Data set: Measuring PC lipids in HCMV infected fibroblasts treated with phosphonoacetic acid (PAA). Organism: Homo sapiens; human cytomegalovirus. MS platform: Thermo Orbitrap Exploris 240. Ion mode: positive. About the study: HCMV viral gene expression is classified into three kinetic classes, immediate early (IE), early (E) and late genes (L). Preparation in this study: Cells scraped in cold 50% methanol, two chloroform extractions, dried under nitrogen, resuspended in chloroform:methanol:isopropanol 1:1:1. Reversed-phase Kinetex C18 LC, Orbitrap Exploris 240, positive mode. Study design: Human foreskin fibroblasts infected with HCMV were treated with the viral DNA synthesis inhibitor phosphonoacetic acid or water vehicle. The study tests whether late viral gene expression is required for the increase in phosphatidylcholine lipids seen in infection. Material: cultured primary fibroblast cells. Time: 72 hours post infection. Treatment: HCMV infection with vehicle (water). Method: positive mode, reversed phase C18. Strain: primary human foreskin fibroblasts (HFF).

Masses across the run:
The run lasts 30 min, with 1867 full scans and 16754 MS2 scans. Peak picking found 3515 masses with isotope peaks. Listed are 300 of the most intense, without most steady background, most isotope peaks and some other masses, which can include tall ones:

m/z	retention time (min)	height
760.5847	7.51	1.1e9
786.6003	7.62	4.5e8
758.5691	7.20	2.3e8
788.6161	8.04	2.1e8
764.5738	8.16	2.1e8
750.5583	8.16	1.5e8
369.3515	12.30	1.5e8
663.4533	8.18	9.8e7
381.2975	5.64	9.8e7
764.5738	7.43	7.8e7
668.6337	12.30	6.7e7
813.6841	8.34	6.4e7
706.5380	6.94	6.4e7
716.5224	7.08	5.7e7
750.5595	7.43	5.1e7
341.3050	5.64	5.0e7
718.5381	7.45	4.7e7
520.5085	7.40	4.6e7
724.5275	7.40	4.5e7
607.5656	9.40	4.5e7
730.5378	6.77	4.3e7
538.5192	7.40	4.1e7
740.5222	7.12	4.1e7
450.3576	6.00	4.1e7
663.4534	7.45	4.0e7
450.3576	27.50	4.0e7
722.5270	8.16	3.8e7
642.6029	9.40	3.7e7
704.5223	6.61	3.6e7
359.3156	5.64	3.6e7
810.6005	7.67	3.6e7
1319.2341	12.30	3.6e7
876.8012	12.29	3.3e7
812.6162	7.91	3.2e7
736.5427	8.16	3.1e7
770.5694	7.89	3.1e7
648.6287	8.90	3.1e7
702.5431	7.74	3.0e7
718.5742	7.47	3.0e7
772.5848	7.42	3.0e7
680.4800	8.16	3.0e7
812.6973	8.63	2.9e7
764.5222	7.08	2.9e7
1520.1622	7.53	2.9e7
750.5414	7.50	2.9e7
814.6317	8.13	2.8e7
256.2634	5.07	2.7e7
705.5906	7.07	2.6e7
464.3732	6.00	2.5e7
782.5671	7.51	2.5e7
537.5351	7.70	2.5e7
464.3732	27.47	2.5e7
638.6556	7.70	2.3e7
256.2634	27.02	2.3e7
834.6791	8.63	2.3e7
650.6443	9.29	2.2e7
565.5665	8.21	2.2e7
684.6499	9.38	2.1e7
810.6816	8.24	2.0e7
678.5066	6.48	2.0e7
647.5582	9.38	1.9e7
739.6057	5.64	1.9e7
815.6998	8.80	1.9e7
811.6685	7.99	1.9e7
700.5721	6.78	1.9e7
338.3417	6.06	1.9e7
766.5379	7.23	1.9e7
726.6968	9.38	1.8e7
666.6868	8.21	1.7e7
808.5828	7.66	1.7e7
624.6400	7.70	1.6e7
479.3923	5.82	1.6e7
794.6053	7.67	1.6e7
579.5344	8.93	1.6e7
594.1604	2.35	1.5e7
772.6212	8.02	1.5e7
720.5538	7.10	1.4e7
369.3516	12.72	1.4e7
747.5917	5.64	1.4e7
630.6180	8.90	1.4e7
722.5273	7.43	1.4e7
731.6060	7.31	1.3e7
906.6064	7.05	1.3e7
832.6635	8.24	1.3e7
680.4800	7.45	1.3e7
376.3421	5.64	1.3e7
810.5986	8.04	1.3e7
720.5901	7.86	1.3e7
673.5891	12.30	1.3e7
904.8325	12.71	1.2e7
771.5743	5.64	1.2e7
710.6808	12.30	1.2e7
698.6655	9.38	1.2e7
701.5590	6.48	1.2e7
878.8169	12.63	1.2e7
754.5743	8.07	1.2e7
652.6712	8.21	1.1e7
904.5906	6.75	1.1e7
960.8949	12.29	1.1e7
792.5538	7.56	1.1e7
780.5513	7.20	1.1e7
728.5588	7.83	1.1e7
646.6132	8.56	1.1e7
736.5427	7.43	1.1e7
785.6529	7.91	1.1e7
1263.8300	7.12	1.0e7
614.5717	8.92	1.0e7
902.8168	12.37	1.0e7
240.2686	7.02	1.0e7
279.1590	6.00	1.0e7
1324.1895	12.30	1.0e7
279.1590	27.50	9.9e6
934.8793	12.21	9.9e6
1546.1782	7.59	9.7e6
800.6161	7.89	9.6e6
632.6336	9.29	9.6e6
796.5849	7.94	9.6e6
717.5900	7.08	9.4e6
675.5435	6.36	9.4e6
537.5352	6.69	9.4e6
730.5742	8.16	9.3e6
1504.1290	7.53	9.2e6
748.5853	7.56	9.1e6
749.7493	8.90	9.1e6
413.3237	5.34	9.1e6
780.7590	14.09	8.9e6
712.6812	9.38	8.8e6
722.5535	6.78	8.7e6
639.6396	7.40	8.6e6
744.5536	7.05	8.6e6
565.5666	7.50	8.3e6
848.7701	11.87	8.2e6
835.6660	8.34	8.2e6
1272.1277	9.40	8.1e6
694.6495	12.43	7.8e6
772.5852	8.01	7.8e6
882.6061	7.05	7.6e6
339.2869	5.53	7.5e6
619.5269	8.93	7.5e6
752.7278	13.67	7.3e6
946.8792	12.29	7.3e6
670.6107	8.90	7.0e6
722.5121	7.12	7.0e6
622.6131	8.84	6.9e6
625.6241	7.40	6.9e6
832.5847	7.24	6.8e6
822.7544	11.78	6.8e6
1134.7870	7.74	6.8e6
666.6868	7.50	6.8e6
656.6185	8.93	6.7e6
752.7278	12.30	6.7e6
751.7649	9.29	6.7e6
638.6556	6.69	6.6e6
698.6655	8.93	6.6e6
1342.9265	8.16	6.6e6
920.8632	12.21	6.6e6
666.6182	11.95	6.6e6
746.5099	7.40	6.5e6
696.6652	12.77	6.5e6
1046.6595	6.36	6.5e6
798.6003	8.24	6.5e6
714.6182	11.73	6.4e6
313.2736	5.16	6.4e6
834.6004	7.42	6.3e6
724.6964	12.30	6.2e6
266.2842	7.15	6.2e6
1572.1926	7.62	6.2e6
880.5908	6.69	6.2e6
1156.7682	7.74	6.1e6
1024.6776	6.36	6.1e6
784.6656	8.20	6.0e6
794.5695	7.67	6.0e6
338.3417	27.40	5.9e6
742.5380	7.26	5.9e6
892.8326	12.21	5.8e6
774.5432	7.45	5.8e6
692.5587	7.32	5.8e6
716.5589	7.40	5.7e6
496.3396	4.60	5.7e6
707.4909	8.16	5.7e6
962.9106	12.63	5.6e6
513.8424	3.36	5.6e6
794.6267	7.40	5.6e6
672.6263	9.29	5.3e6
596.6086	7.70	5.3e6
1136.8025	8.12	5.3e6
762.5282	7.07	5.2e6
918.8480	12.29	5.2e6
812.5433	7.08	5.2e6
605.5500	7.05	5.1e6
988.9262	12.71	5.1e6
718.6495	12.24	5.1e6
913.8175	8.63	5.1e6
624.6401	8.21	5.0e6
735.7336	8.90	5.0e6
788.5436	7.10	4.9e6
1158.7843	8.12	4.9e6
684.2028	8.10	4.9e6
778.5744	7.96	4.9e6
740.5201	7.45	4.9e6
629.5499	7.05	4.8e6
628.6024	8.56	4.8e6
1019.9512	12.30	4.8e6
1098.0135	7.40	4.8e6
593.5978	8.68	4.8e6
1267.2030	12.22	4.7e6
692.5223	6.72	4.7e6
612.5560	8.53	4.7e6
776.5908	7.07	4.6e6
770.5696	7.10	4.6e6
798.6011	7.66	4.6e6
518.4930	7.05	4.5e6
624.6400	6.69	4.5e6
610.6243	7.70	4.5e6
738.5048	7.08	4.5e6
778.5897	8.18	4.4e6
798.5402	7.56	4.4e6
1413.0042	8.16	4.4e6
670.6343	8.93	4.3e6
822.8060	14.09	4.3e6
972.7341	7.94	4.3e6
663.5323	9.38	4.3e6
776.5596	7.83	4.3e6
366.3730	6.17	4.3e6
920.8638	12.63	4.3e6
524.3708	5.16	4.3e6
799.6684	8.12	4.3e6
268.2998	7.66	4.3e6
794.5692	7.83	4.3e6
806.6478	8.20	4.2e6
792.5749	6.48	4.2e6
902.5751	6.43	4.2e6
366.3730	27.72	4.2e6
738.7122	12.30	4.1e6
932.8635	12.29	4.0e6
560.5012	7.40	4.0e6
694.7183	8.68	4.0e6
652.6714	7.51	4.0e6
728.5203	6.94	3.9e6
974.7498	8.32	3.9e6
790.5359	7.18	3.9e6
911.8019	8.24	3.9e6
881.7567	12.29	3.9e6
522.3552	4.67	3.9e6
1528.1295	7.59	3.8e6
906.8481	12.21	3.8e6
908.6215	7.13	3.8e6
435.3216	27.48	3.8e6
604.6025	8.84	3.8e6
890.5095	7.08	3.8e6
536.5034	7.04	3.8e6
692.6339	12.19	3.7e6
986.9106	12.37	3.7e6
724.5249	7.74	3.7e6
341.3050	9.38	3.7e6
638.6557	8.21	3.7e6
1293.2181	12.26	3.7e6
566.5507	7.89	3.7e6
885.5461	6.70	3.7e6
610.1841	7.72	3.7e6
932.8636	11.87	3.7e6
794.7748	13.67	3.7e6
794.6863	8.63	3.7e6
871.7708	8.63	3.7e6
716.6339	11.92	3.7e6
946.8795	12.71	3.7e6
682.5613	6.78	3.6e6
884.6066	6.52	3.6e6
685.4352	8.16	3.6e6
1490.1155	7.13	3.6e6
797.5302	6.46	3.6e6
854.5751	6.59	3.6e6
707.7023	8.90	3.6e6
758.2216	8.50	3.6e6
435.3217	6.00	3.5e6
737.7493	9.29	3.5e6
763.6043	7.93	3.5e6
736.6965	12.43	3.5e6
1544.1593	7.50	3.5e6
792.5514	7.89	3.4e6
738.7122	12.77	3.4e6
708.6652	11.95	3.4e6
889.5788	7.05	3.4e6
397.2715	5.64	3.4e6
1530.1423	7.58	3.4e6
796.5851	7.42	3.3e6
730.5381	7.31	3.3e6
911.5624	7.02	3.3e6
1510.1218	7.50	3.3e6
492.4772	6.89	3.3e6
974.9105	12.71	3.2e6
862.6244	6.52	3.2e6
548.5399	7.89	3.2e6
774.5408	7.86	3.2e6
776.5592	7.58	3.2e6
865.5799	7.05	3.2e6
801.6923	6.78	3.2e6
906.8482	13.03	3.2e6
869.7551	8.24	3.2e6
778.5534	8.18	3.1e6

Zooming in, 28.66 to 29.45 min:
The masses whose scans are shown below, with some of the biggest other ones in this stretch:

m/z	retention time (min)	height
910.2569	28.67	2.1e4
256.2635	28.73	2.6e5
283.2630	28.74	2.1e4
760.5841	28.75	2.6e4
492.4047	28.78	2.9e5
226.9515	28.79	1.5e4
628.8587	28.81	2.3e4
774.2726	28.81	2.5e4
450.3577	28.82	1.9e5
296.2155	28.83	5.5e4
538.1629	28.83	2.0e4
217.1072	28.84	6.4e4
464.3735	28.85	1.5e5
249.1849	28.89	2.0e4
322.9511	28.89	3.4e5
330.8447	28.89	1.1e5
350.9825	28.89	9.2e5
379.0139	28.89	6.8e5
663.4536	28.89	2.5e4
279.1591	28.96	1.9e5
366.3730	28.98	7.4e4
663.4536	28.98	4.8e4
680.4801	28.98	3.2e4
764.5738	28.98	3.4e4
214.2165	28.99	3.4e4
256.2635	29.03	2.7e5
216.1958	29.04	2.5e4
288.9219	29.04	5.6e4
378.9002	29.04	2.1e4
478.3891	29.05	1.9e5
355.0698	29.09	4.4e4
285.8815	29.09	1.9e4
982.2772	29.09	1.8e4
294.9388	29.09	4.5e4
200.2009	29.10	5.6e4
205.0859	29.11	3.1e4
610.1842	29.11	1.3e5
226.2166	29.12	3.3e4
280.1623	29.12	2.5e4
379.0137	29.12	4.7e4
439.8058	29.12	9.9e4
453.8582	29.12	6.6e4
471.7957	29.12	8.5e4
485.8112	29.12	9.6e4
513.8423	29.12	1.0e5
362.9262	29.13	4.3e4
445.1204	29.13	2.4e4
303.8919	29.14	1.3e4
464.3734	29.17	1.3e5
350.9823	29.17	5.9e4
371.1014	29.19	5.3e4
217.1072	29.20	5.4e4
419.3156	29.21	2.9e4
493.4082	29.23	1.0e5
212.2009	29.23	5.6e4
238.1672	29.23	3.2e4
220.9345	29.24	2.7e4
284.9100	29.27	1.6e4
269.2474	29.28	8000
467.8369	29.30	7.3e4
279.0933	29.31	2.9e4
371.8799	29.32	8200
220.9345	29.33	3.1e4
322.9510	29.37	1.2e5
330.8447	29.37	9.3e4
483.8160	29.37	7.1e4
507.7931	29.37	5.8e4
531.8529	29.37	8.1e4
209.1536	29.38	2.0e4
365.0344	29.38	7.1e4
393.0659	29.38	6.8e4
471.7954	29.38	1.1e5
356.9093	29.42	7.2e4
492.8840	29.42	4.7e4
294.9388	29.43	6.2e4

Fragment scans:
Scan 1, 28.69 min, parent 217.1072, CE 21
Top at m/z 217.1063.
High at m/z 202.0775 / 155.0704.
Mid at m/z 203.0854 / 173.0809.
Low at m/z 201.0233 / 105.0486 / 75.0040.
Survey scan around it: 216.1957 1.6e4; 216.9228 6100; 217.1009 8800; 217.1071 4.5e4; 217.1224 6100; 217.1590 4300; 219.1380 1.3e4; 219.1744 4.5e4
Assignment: Not annotated.

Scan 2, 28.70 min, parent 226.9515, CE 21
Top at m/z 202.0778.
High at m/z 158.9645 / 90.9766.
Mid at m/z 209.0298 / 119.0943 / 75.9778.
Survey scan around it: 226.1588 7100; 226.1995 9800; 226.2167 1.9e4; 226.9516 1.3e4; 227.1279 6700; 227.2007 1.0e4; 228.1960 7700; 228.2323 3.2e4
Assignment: Likely salt cluster ion. A better scan would help confirm this. The spectrum may be mixed.

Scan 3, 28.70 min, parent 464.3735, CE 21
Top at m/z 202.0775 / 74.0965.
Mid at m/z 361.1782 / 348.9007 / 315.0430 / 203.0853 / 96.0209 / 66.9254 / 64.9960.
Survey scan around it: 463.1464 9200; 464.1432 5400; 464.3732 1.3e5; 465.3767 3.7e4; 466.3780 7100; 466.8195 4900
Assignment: Tentative composition C28H50NO4+. A better scan would help confirm this.

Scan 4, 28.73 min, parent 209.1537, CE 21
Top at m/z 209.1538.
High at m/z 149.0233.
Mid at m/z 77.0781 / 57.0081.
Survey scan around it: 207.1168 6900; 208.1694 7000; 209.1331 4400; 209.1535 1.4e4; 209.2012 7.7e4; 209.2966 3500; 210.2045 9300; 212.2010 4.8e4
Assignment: Tentative composition C13H21O2+. The spectrum may be mixed.

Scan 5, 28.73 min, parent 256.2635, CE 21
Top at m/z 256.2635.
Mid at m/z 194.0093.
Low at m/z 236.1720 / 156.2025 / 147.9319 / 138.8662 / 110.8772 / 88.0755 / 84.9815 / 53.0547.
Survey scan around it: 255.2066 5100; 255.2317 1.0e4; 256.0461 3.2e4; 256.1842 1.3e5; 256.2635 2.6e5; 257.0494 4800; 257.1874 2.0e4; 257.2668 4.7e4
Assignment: Tentative composition C16H34NO+.

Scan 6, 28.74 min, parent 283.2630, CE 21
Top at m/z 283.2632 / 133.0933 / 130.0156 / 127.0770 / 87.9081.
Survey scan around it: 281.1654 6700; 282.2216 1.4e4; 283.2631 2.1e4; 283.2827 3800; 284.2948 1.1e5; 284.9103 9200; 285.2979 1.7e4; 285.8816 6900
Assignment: Tentative composition C18H35O2+. Much of the strong signal is not assigned to this ion.

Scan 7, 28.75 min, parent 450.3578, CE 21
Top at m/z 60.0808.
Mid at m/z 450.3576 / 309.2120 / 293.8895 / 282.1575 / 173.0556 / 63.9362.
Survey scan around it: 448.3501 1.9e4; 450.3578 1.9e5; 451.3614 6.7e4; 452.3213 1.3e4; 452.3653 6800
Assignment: Tentative composition C27H48NO4+. A better scan would help confirm this.
Peak assignments: 60.0808 = C3H10N+; 450.3576 = precursor

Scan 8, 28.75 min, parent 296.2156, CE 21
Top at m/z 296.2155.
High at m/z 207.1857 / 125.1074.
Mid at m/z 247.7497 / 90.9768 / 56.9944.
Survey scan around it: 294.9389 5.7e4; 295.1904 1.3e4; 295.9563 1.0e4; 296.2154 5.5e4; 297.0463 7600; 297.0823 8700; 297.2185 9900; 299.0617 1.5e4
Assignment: Tentative formulas, best first: C16H30N3S+ 0.55. If right, neutral C16H29N3S, [M+H]+. If C16H30N3S+: assigned ions: 207.1857 C13H23N2+, 125.1074 C7H13N2+.

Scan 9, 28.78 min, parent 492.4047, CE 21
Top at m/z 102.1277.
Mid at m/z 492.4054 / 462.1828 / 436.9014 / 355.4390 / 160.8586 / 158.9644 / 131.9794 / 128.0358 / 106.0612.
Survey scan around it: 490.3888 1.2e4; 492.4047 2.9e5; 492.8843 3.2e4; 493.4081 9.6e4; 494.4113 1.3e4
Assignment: Tentative composition C30H54NO4+. A better scan would help confirm this.
Peak assignments: 102.1277 = C6H16N+; 492.4054 = precursor

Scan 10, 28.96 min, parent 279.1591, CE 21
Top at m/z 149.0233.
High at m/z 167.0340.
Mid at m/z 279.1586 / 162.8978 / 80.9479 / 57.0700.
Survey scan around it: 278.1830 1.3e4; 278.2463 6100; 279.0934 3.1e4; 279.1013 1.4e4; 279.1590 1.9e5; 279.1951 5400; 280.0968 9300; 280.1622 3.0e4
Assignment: Ion formula C16H23O4+; adduct and structure open. Likely class: Benzene and substituted derivatives.
Peak assignments: 57.0700 = C4H9+; 149.0233 = C8H5O3+; 167.0340 = C8H7O4+; 279.1586 = precursor
Candidates for C16H22O4 [M+H]+, with the chance of each: O=C1CCC2(CC1)OOC1(O2)C2CC3CC(C2)CC1C3 0.14; Octyl hydrogen phthalate, CCCCCCCCOC(=O)c1ccccc1C(=O)O 0.07; Diisobutyl phthalate, CC(C)COC(=O)c1ccccc1C(=O)OCC(C)C 0.05; something else 0.74

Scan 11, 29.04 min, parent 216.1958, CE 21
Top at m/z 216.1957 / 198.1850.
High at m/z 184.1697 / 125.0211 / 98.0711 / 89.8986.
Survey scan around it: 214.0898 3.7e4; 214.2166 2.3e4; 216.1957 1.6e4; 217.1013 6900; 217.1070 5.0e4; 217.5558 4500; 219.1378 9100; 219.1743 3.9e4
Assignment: Ion formula C12H26NO2+; adduct and structure open.
Peak assignments: 184.1697 = C11H22NO+; 198.1850 = C12H24NO+; 216.1957 = precursor

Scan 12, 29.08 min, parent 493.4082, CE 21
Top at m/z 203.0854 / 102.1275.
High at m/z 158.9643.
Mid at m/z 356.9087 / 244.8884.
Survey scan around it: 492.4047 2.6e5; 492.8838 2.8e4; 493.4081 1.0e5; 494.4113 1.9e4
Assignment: Tentative composition C30H54NO4+. What was isolated is the M+1 isotope of that ion.

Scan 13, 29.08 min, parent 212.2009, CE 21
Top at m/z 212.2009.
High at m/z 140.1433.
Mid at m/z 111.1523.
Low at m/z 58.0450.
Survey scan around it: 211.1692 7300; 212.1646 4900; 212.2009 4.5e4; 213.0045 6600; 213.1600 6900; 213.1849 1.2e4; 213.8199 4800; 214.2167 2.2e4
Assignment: Likely formula C13H25NO ([M+H]+, ion C13H26NO+).
Peak assignments: 140.1433 = C9H18N+; 212.2009 = precursor

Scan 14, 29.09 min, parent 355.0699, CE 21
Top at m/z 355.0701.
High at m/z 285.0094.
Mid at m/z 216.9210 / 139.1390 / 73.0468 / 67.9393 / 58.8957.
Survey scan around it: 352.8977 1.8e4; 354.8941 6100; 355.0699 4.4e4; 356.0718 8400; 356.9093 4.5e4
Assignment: Likely siloxane background ion. A better scan would help confirm this.

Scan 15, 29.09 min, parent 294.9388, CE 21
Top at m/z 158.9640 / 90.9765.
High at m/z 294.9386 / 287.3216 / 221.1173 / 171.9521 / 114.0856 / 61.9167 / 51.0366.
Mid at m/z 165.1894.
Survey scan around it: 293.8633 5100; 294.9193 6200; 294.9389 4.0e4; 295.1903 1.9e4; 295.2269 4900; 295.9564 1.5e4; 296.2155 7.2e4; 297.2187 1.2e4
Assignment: Likely salt cluster ion. A better scan would help confirm this.

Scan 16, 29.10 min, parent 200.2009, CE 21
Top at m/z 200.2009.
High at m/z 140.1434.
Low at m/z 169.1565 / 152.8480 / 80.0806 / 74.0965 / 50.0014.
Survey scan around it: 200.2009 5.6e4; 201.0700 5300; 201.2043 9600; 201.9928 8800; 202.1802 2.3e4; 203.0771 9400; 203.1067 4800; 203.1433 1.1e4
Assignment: Ion formula C12H26NO+; adduct and structure open.
Peak assignments: 74.0965 = C4H12N+; 140.1434 = C9H18N+; 200.2009 = precursor

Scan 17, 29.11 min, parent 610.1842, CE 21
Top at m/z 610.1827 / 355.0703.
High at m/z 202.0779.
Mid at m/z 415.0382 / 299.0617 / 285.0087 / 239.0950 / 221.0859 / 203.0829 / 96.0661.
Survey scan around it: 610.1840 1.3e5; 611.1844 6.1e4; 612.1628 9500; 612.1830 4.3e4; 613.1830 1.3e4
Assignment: Likely siloxane background ion.

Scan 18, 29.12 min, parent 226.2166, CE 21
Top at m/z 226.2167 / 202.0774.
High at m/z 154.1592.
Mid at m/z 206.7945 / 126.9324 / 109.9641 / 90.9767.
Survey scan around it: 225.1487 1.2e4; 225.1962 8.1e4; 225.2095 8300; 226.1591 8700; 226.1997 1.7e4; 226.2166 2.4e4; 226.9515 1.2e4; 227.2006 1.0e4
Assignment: Tentative composition C14H28NO+. A better scan would help confirm this. The spectrum may be mixed.

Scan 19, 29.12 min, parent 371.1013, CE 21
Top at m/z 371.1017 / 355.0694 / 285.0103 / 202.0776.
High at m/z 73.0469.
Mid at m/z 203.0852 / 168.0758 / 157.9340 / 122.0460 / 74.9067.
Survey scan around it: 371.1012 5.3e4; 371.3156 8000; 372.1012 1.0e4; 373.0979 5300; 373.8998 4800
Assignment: Likely siloxane background ion.

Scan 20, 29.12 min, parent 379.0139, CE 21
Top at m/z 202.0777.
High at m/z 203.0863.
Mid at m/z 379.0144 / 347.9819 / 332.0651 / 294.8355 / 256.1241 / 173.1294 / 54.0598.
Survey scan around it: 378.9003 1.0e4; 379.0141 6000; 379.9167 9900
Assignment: Likely inorganic or metal-containing ion. A better scan would help confirm this. The spectrum may be mixed.

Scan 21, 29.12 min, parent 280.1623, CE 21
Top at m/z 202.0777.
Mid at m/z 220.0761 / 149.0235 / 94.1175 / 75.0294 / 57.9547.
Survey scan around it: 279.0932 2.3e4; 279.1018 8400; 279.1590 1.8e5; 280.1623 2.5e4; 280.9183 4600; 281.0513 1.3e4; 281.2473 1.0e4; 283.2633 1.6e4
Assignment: Ion formula C16H23O4+; adduct and structure open. What was isolated is the M+1 isotope of that ion.

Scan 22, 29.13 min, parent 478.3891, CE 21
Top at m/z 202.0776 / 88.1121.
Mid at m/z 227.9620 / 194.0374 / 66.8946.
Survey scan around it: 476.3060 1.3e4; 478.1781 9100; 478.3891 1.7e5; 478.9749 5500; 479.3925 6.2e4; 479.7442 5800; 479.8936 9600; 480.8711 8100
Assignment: Tentative composition C29H52NO4+. A better scan would help confirm this.

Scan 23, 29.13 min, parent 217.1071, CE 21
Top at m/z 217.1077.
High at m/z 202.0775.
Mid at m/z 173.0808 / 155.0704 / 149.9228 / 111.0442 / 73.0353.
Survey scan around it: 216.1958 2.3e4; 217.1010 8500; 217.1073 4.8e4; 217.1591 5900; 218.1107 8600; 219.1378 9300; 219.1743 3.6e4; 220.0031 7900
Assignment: Tentative composition C10H17O5+. The call may need more than this one scan.
Peak assignments: 111.0442 = C6H7O2+; 155.0704 = C8H11O3+; 173.0808 = C8H13O4+; 217.1077 = precursor
Candidates, with the chance of each: bis(2-hydroxyethyl) hexanedioate, O=C(CCCCC(=O)OCCO)OCCO as [M+H-H2O]+ 0.10; Lactone G (AA-DEG), O=C1CCCCC(=O)OCCOCCO1 as [M+H]+ 0.10; 6-[2-(2-hydroxyethoxy)ethoxy]-6-oxohexanoic acid, O=C(O)CCCCC(=O)OCCOCCO as [M+H-H2O]+ 0.07; something else 0.73

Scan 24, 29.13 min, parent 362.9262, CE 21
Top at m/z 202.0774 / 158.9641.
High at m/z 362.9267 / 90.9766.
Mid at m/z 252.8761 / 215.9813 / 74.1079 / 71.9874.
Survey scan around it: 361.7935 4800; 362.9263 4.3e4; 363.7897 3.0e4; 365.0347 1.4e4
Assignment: Likely salt cluster ion.

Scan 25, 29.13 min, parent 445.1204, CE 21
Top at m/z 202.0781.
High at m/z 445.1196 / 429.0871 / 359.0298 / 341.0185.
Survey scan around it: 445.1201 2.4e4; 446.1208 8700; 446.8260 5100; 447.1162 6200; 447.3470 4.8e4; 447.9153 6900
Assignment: Likely siloxane background ion.

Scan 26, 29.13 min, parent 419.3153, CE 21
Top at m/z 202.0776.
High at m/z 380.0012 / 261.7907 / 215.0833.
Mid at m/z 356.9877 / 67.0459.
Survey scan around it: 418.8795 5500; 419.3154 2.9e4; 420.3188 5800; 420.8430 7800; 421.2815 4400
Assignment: Tentative composition C26H43O4+. A better scan would help confirm this.

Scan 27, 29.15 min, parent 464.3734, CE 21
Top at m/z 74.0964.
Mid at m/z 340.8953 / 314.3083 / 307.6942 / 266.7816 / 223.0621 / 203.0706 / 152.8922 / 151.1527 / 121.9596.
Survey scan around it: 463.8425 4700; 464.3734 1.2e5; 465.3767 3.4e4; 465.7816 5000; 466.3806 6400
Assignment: Tentative composition C28H50NO4+.

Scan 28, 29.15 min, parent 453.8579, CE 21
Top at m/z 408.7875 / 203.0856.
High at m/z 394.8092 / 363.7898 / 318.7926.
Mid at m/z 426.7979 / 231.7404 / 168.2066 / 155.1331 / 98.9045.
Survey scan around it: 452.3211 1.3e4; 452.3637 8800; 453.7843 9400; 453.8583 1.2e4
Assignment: Likely inorganic or metal-containing ion.

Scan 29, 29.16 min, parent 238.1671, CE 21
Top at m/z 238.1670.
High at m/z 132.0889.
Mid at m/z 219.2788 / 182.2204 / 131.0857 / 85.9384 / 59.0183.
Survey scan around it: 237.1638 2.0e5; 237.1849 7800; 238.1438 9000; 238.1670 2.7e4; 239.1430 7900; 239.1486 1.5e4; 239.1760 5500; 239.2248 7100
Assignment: Ion formula C18H21+; adduct and structure open. What was isolated is the M+1 isotope of that ion.

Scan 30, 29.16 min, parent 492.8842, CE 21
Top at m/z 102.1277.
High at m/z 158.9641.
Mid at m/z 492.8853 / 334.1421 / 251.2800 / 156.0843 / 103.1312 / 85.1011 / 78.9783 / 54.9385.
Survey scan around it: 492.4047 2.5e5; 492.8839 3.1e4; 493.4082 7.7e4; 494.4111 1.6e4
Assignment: Unassigned. The spectrum may be mixed.

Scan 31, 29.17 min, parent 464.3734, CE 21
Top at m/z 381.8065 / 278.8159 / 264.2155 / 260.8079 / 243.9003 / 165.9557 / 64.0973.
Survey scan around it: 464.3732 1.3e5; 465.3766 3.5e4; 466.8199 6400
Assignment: Tentative composition C28H50NO4+. Much of the strong signal is not assigned to this ion.

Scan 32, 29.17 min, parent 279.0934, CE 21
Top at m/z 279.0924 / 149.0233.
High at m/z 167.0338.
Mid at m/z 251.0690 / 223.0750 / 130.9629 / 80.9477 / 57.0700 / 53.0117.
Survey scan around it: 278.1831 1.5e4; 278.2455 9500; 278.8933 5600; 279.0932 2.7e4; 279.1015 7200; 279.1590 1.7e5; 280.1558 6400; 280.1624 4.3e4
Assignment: Tentative composition C18H16OP+. The call may need more than this one scan. Much of the strong signal is not assigned to this ion. The spectrum may be mixed.

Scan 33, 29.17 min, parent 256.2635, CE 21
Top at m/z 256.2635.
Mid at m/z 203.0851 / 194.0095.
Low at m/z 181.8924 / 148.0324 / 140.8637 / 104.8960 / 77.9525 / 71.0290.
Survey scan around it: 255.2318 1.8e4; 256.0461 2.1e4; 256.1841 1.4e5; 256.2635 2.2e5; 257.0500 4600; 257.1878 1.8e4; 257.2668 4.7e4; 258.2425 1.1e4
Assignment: Tentative composition C16H34NO+. This ion alone may not settle the call.

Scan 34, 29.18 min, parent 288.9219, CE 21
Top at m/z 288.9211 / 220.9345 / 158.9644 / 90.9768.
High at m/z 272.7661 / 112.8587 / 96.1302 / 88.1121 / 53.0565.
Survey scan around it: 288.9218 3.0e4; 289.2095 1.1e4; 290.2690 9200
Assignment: Likely inorganic or metal-containing ion.

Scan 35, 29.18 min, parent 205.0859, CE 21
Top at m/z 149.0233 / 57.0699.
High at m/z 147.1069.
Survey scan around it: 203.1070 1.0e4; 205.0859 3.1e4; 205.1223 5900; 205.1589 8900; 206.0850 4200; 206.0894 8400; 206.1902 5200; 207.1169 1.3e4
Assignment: Ion formula C12H13O3+; adduct and structure open.
Peak assignments: 57.0699 = C4H9+; 149.0233 = C8H5O3+

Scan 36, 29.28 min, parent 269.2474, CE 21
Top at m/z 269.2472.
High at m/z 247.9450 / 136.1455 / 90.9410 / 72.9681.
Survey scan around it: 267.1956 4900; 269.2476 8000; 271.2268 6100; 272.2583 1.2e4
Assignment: Tentative composition C17H33O2+. Much of the strong signal is not assigned to this ion.

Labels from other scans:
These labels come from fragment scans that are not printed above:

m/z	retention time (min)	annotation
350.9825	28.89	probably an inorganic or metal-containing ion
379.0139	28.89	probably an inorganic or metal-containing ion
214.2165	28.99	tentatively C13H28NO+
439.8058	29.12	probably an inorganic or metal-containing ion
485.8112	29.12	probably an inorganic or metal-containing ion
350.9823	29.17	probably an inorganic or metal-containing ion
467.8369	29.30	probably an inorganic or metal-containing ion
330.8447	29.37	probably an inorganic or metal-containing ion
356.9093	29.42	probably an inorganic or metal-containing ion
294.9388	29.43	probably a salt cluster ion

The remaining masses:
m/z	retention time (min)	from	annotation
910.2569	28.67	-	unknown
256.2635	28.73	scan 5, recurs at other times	tentatively C16H34NO+ (perhaps background, or a peak's tail)
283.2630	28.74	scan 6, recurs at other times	tentatively C18H35O2+ (the spectrum may be mixed) (perhaps background, or a peak's tail)
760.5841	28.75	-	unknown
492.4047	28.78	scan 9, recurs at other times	tentatively C30H54NO4+ (perhaps background, or a peak's tail)
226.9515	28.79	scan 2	probably a salt cluster ion
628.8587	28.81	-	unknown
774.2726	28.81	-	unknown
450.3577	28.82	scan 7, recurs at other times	tentatively C27H48NO4+ (perhaps background, or a peak's tail)
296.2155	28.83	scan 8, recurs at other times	unknown (perhaps background, or a peak's tail)
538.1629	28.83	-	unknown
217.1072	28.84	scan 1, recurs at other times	unknown (perhaps background, or a peak's tail)
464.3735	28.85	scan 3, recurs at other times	tentatively C28H50NO4+ (perhaps background, or a peak's tail)
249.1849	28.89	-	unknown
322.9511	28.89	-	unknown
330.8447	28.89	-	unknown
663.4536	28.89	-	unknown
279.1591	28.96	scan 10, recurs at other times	C16H23O4+ (perhaps background, or a peak's tail)
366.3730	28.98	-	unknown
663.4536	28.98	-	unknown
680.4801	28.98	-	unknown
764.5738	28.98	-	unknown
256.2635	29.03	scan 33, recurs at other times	tentatively C16H34NO+ (perhaps background, or a peak's tail)
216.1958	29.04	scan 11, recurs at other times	C12H26NO2+ (perhaps background, or a peak's tail)
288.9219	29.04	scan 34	probably an inorganic or metal-containing ion
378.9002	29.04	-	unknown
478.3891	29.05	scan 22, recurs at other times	tentatively C29H52NO4+ (perhaps background, or a peak's tail)
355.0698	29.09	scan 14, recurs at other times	probably a siloxane background ion (perhaps background, or a peak's tail)
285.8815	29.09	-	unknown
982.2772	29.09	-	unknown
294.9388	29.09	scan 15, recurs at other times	probably a salt cluster ion (perhaps background, or a peak's tail)
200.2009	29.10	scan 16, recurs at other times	C12H26NO+ (perhaps background, or a peak's tail)
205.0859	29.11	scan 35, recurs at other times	C12H13O3+ (perhaps background, or a peak's tail)
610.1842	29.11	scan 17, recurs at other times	probably a siloxane background ion (perhaps background, or a peak's tail)
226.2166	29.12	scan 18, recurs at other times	tentatively C14H28NO+ (the spectrum may be mixed) (perhaps background, or a peak's tail)
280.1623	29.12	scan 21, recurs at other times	perhaps an isotope peak of C16H23O4+ (perhaps background, or a peak's tail)
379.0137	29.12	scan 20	probably an inorganic or metal-containing ion
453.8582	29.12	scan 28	probably an inorganic or metal-containing ion
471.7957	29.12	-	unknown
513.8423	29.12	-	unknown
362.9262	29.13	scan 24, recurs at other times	probably a salt cluster ion (perhaps background, or a peak's tail)
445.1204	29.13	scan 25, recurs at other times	probably a siloxane background ion (perhaps background, or a peak's tail)
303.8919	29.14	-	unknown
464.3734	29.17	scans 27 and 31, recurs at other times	tentatively C28H50NO4+ (perhaps background, or a peak's tail)
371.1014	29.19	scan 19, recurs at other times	probably a siloxane background ion (perhaps background, or a peak's tail)
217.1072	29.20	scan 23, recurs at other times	tentatively C10H17O5+ (perhaps background, or a peak's tail)
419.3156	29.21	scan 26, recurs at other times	tentatively C26H43O4+ (perhaps background, or a peak's tail)
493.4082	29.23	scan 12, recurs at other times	perhaps an isotope peak of C30H54NO4+ (perhaps background, or a peak's tail)
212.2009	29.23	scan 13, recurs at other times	probably C13H25NO [M+H]+ (perhaps background, or a peak's tail)
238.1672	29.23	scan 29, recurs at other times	perhaps an isotope peak of C18H21+ (perhaps background, or a peak's tail)
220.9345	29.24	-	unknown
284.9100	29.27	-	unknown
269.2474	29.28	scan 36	tentatively C17H33O2+ (the spectrum may be mixed)
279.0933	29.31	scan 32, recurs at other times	tentatively C18H16OP+ (the spectrum may be mixed) (perhaps background, or a peak's tail)
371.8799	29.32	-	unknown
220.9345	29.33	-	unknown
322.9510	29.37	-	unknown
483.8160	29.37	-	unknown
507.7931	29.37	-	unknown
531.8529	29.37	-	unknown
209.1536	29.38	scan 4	tentatively C13H21O2+ (the spectrum may be mixed)
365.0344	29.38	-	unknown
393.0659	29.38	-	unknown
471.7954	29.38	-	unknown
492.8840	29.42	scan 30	unknown